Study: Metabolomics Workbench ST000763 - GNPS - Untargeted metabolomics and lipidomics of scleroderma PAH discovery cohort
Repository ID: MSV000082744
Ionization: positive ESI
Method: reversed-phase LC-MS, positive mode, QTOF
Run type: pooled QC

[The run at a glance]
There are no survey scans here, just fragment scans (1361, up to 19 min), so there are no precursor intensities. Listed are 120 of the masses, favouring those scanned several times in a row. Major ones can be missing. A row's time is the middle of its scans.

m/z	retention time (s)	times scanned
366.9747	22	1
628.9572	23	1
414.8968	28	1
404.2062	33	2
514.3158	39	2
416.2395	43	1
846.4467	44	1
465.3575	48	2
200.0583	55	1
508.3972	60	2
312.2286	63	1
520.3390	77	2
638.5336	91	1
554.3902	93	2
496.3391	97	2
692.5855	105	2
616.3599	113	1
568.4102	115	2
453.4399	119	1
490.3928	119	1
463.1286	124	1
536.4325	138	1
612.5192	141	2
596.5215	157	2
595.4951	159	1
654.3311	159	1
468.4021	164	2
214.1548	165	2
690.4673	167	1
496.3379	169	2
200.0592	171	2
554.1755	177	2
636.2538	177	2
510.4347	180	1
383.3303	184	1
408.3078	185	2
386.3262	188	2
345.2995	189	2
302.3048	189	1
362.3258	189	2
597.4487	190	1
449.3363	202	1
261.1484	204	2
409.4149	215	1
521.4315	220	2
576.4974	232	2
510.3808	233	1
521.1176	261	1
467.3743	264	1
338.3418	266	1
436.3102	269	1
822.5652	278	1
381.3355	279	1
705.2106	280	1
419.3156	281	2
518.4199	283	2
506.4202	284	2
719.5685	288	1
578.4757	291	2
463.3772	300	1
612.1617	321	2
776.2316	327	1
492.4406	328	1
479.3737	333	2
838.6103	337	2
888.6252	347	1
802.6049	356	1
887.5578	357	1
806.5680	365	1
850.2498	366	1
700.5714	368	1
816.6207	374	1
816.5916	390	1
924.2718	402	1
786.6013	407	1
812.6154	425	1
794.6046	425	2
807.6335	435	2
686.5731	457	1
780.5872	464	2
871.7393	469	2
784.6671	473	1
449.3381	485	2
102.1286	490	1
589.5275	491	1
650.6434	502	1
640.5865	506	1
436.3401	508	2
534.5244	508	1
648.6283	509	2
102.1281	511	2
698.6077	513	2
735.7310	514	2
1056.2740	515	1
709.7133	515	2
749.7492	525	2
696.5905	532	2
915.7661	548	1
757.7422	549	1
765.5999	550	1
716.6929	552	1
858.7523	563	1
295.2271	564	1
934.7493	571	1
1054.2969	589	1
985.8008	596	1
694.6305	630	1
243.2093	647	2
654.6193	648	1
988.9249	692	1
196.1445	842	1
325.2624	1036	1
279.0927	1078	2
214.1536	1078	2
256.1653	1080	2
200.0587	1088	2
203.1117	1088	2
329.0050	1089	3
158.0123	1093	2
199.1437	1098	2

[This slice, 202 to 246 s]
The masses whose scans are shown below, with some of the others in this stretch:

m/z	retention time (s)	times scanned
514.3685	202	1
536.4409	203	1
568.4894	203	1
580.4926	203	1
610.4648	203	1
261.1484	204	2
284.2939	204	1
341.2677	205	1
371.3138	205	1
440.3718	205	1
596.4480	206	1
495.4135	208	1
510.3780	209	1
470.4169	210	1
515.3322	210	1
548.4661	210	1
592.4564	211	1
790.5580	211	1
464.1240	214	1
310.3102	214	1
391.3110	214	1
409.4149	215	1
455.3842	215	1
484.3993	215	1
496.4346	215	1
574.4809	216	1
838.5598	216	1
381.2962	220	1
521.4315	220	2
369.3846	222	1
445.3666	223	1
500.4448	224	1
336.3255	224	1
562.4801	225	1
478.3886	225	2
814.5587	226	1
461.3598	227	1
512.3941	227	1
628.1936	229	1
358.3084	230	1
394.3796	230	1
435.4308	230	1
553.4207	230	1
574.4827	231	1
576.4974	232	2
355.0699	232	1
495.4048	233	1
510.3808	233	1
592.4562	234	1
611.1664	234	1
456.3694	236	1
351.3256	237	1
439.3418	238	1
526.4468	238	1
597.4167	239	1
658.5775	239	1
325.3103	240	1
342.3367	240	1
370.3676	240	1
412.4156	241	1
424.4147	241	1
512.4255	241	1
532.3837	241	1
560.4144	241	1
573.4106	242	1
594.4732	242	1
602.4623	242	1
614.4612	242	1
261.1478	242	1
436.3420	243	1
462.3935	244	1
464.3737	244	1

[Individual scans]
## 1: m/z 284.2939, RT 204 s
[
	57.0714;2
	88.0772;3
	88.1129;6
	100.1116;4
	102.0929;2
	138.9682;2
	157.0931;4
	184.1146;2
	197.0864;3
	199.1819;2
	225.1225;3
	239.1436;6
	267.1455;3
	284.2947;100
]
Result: Tentative composition C18H38NO+.

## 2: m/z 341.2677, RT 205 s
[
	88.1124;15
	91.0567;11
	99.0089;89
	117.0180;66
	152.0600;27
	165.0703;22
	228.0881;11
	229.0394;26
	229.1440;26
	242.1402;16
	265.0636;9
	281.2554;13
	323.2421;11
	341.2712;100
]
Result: Likely formula C20H36O4 ([M+H]+, ion C20H37O4+).

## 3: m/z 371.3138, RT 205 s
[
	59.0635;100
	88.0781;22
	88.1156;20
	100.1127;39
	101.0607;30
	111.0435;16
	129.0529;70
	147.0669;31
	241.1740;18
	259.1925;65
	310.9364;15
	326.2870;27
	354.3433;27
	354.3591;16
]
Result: Fragments with one fitting formula: 101.0607 C5H9O2+, 100.1127 C6H14N+.

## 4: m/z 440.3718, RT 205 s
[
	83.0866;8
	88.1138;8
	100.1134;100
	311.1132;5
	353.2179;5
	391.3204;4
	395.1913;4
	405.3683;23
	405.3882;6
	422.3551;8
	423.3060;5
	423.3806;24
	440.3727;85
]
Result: Tentative composition C26H50NO4+. A better scan would help confirm this.

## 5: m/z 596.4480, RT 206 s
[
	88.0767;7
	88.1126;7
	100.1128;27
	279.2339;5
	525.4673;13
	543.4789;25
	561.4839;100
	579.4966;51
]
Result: Fragments with one fitting formula: 100.1128 C6H14N+, 88.1126 C5H14N+, 88.0767 C4H10NO+.

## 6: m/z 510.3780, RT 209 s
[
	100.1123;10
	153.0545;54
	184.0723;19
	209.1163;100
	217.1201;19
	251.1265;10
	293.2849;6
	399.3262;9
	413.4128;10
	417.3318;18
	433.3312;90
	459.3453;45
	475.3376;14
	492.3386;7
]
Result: Tentative composition C29H52NO6+. Estimated probability 0.62.
Peak formulas, by exact mass: 153.0545: C8H9O3+ | 209.1163: C12H17O3+ | 251.1265: C14H19O4+ | 293.2849: C20H37O+ | 399.3262: C27H43O2+ | 433.3312: C27H45O4+

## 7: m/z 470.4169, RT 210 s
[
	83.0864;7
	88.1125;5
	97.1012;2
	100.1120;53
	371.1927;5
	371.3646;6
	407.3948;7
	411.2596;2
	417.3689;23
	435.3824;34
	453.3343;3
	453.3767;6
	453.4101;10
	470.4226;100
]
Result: Composition C28H56NO4+; not identified further. A better scan would help confirm this. Estimated probability 0.92.
Peak formulas, by exact mass: 83.0864: C6H11+ | 97.1012: C7H13+ | 371.3646: C27H47+ | 435.3824: C28H51O3+ | 470.4226: C28H56NO4+ precursor

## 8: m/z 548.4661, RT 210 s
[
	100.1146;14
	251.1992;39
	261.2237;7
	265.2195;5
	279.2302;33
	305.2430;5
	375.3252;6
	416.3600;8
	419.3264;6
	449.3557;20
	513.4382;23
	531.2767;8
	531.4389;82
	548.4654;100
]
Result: Tentative composition C34H62NO4+. Estimated probability 0.64.
Peak formulas, by exact mass: 251.1992: C16H27O2+ | 279.2302: C18H31O2+ | 375.3252: C25H43O2+ | 531.4389: C34H59O4+ | 548.4654: C34H62NO4+ precursor

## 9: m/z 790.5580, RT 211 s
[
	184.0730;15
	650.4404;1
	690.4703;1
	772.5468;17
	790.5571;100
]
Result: Tentative composition C42H81NO10P+. Estimated probability 0.90.
Peak formulas, by exact mass: 184.0730: C5H15NO4P+ | 650.4404: C33H65NO9P+ | 690.4703: C36H69NO9P+ | 772.5468: C42H79NO9P+ | 790.5571: C42H81NO10P+ precursor

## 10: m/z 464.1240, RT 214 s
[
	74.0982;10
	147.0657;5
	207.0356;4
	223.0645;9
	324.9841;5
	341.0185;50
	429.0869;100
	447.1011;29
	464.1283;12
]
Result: Likely siloxane background ion. Estimated probability 0.95.

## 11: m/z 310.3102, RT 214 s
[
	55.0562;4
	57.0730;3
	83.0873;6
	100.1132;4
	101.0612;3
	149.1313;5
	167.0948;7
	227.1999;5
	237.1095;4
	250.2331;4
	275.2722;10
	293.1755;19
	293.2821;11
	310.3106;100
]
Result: Tentative composition C20H40NO+.

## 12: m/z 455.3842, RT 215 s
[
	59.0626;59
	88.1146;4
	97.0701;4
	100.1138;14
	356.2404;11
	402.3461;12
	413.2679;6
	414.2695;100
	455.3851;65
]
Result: Tentative composition C26H51N2O4+. This ion alone may not settle the call.

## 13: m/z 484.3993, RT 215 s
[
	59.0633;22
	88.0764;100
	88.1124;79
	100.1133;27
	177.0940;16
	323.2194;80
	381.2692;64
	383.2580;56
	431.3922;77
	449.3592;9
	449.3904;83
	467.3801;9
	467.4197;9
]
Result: Fragments with one fitting formula: 88.1124 C5H14N+, 88.0764 C4H10NO+.

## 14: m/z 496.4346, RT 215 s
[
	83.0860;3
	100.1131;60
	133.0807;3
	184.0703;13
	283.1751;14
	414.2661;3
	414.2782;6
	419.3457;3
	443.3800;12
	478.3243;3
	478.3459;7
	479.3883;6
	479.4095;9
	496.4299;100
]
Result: Ranked ion formulas (unconfirmed): C30H58NO4+, score 0.43. Precursor loses NH3 to 479.4095. Fragments with one fitting formula: 100.1131 C6H14N+.

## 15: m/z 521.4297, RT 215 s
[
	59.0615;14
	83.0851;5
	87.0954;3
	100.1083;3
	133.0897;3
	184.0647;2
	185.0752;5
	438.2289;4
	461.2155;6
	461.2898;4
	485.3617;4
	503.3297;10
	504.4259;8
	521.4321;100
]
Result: Fragments with one fitting formula: 83.0851 C6H11+, 59.0615 C2H7N2+.

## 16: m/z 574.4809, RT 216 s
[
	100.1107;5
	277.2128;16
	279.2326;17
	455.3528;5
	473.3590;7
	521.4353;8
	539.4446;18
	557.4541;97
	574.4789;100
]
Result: Composition C36H64NO4+; not identified further. Estimated probability 0.99.
Peak formulas, by exact mass: 279.2326: C18H31O2+ | 521.4353: C36H57O2+ | 539.4446: C36H59O3+ | 557.4541: C36H61O4+ | 574.4789: C36H64NO4+ precursor

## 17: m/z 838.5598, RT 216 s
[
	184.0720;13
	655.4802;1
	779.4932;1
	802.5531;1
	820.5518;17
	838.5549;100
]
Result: Likely formula C46H80NO10P ([M+H]+, ion C46H81NO10P+). Estimated probability 0.79.
Peak formulas, by exact mass: 184.0720: C5H15NO4P+ | 820.5518: C46H79NO9P+ | 838.5549: C46H81NO10P+ precursor

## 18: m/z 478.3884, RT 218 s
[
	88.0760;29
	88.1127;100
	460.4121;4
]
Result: Tentative composition C29H52NO4+. Estimated probability 0.87.
Peak formulas, by exact mass: 88.0760: C4H10NO+ | 88.1127: C5H14N+

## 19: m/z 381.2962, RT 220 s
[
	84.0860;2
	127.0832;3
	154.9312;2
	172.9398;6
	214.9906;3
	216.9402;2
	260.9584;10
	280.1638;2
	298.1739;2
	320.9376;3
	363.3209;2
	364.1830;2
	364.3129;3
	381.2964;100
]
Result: Composition C21H42NaO4+; not identified further. This ion alone may not settle the call.

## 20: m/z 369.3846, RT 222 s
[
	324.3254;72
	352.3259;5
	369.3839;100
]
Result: Likely Stearamidopropyl dimethylamine, CCCCCCCCCCCCCCCCCC(=O)NCCCN(C)C or a close isomer (C23H48N2O, [M+H]+). Estimated probability 0.77. Likely class: Fatty Acyls. A better scan would help confirm this.
Peak formulas, by exact mass: 324.3254: C21H42NO+ | 369.3839: C23H49N2O+ precursor

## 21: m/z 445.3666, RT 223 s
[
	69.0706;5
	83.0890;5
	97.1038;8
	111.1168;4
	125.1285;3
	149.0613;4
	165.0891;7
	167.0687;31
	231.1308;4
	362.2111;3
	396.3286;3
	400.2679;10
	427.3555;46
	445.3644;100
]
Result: Composition C29H49O3+; not identified further.

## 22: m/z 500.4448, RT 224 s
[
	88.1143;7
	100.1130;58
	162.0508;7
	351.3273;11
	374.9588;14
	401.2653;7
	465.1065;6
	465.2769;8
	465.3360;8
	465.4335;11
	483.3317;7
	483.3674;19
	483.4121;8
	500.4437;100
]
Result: Fragments with one fitting formula: 100.1130 C6H14N+.

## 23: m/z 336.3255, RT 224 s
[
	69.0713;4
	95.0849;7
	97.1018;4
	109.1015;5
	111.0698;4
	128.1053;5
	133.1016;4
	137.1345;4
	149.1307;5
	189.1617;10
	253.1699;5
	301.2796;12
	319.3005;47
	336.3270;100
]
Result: Composition C22H42NO+; not identified further. Estimated probability 0.96.
Peak formulas, by exact mass: 95.0849: C7H11+ | 97.1018: C7H13+ | 109.1015: C8H13+ | 133.1016: C10H13+ | 319.3005: C22H39O+ | 336.3270: C22H42NO+ precursor

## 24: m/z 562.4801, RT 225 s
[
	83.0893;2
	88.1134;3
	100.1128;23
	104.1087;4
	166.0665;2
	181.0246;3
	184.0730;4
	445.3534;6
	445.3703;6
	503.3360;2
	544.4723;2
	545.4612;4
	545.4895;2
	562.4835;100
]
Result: Ranked ion formulas (unconfirmed): C35H64NO4+, score 0.77. If right, neutral C35H63NO4, [M+H]+. Assuming C35H64NO4+: assigned product ions: 544.4723 C35H62NO3+, 100.1128 C6H14N+.

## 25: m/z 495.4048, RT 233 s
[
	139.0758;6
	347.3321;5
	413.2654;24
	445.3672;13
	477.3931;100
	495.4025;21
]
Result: C30H55O5+ fits the precursor's mass; [M+H]+ of C30H54O5. Structure not assigned.
Peak formulas, by exact mass: 139.0758: C8H11O2+ | 347.3321: C24H43O+ | 445.3672: C29H49O3+ | 477.3931: C30H53O4+ | 495.4025: C30H55O5+ precursor

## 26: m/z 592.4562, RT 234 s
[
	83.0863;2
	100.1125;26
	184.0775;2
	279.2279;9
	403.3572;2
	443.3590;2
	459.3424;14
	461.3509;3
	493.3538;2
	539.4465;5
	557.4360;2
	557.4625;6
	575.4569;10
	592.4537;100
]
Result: Fragments with one fitting formula: 100.1125 C6H14N+, 83.0863 C6H11+.

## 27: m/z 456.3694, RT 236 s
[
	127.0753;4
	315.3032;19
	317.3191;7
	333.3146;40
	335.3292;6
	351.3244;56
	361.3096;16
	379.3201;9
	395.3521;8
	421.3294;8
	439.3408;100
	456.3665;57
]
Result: Likely formula C26H46O5 ([M+NH4]+, ion C26H50NO5+). Estimated probability 0.99.
Peak formulas, by exact mass: 127.0753: C7H11O2+ | 315.3032: C23H39+ | 317.3191: C23H41+ | 333.3146: C23H41O+ | 335.3292: C23H43O+ | 351.3244: C23H43O2+ | 361.3096: C24H41O2+ | 379.3201: C24H43O3+ | 395.3521: C25H47O3+ | 421.3294: C26H45O4+ | 439.3408: C26H47O5+ | 456.3665: C26H50NO5+ precursor
Chance of each structure for C26H46O5 [M+NH4]+: CCCCCCCCCCCCCCCCCC=C1CC(CO)(COC(C)=O)OC1=O 46% | something else 54%

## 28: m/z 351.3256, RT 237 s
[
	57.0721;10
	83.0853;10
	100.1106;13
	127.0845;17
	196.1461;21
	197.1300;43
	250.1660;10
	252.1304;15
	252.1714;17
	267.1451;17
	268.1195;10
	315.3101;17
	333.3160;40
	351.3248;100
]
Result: Tentative composition C23H43O2+. This ion alone may not settle the call.

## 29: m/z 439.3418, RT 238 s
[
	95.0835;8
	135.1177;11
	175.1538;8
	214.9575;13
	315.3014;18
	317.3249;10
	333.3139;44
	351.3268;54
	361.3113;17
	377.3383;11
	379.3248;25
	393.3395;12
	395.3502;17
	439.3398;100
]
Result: Comes out with scan 27, and together they fit one molecule, C26H46O5, as [M+NH4]+ there and [M+H]+ here. Tentatively CCCCCCCCCCCCCCCCCC=C1CC(CO)(COC(C)=O)OC1=O or a related isomer (C26H46O5, [M+H]+). A better scan would help confirm this. Estimated probability 0.51.
Peak formulas, by exact mass: 135.1177: C10H15+ | 333.3139: C23H41O+ | 351.3268: C23H43O2+ | 361.3113: C24H41O2+ | 395.3502: C25H47O3+ | 439.3398: C26H47O5+ precursor

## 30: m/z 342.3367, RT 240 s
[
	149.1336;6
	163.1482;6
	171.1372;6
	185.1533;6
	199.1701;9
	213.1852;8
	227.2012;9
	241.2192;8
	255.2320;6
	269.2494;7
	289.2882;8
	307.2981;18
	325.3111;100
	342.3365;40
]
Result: Composition C21H44NO2+; not identified further. Estimated probability 0.98.
Peak formulas, by exact mass: 149.1336: C11H17+ | 163.1482: C12H19+ | 171.1372: C10H19O2+ | 185.1533: C11H21O2+ | 199.1701: C12H23O2+ | 213.1852: C13H25O2+ | 227.2012: C14H27O2+ | 255.2320: C16H31O2+ | 269.2494: C17H33O2+ | 289.2882: C21H37+ | 307.2981: C21H39O+ | 325.3111: C21H41O2+ | 342.3365: C21H44NO2+ precursor
Chance of each structure for C21H40O2 [M+NH4]+: 10-[(1R,2S)-2-octylcyclopropyl]decanoic acid, CCCCCCCCC1CC1CCCCCCCCCC(=O)O 16% | CCCCCCC1CC1CCCCCCCCCCCC(=O)O (in silico) 5% | something else 79%

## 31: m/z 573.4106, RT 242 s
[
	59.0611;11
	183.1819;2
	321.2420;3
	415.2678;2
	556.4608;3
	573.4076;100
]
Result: Ranked ion formulas (unconfirmed): C30H57N2O8+, score 0.08. Fragments with one fitting formula: 59.0611 C2H7N2+.

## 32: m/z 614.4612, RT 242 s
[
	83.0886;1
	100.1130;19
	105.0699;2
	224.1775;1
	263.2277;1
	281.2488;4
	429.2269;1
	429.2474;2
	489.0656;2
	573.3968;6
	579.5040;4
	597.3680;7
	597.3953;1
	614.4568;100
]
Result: Fragments with one fitting formula: 105.0699 C8H9+, 100.1130 C6H14N+.

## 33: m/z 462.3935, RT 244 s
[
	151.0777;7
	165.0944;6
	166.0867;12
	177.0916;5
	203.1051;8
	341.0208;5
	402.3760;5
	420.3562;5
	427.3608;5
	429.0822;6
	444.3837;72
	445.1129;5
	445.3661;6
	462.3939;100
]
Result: Tentative composition C29H52NO3+. A better scan would help confirm this. Estimated probability 0.75.
Peak formulas, by exact mass: 166.0867: C9H12NO2+ | 177.0916: C11H13O2+ | 444.3837: C29H50NO2+ | 445.3661: C29H49O3+ | 462.3939: C29H52NO3+ precursor

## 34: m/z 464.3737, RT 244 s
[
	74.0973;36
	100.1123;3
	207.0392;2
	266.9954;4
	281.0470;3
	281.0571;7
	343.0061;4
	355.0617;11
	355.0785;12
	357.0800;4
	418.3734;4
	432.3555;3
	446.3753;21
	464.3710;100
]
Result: Tentative composition C28H50NO4+. A better scan would help confirm this.

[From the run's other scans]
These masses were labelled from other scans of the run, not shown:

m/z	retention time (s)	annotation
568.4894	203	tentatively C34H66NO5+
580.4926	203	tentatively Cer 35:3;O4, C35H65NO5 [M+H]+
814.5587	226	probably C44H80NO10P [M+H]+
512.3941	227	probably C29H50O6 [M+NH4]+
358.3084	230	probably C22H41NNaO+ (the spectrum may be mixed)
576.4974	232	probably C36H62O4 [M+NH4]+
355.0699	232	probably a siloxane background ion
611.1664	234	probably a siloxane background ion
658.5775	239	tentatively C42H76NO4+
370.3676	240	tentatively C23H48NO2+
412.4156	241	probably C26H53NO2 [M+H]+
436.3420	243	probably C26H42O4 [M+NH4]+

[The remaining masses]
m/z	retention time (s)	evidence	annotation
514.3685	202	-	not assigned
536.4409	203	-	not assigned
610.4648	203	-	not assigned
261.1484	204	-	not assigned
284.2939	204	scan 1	tentatively C18H38NO+
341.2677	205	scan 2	probably C20H36O4 [M+H]+
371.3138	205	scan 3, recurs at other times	not assigned (perhaps background, or a peak's tail)
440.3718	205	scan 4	tentatively C26H50NO4+
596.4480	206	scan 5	not assigned
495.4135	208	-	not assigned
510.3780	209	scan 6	tentatively C29H52NO6+
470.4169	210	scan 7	probably C28H56NO4+
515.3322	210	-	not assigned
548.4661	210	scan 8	tentatively C34H62NO4+
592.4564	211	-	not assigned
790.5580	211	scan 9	tentatively C42H81NO10P+
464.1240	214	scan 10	probably a siloxane background ion
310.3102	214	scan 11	tentatively C20H40NO+
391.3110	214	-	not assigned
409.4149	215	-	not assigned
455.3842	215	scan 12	tentatively C26H51N2O4+
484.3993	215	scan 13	not assigned
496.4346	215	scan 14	not assigned
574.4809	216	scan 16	C36H64NO4+
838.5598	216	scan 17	probably C46H80NO10P [M+H]+
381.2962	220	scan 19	probably C21H42NaO4+
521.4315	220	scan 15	not assigned
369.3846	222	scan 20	likely Stearamidopropyl dimethylamine or an isomer, C23H48N2O [M+H]+, usually a lab contaminant
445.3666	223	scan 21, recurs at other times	probably C29H49O3+ (perhaps background, or a peak's tail)
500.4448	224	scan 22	not assigned
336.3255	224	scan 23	C22H42NO+
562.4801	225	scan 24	not assigned
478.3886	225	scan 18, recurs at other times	tentatively C29H52NO4+ (perhaps background, or a peak's tail)
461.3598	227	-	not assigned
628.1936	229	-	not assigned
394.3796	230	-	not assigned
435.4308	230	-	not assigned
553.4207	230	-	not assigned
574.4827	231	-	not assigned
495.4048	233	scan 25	probably C30H54O5 [M+H]+
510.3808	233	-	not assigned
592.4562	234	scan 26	not assigned
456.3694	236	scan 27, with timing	probably [M+NH4]+ of the molecule that gives 439.3418 (tentatively CCCCCCCCCCCCCCCCCC=C1CC(CO)(COC(C)=O)OC1=O or an isomer)
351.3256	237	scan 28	tentatively C23H43O2+
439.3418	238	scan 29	tentatively CCCCCCCCCCCCCCCCCC=C1CC(CO)(COC(C)=O)OC1=O or an isomer, C26H46O5 [M+H]+
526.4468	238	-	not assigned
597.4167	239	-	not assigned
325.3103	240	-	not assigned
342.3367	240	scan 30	C21H44NO2+
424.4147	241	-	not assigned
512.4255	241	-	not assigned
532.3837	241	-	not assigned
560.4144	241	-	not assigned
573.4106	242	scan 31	not assigned
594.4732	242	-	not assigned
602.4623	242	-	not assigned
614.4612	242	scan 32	not assigned
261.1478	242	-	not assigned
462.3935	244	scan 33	tentatively C29H52NO3+
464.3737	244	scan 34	tentatively C28H50NO4+

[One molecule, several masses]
- At 238 s, 2 masses probably come from one molecule, tentatively CCCCCCCCCCCCCCCCCC=C1CC(CO)(COC(C)=O)OC1=O or an isomer (C26H46O5): 439.3418 [M+H]+ and 456.3694 [M+NH4]+.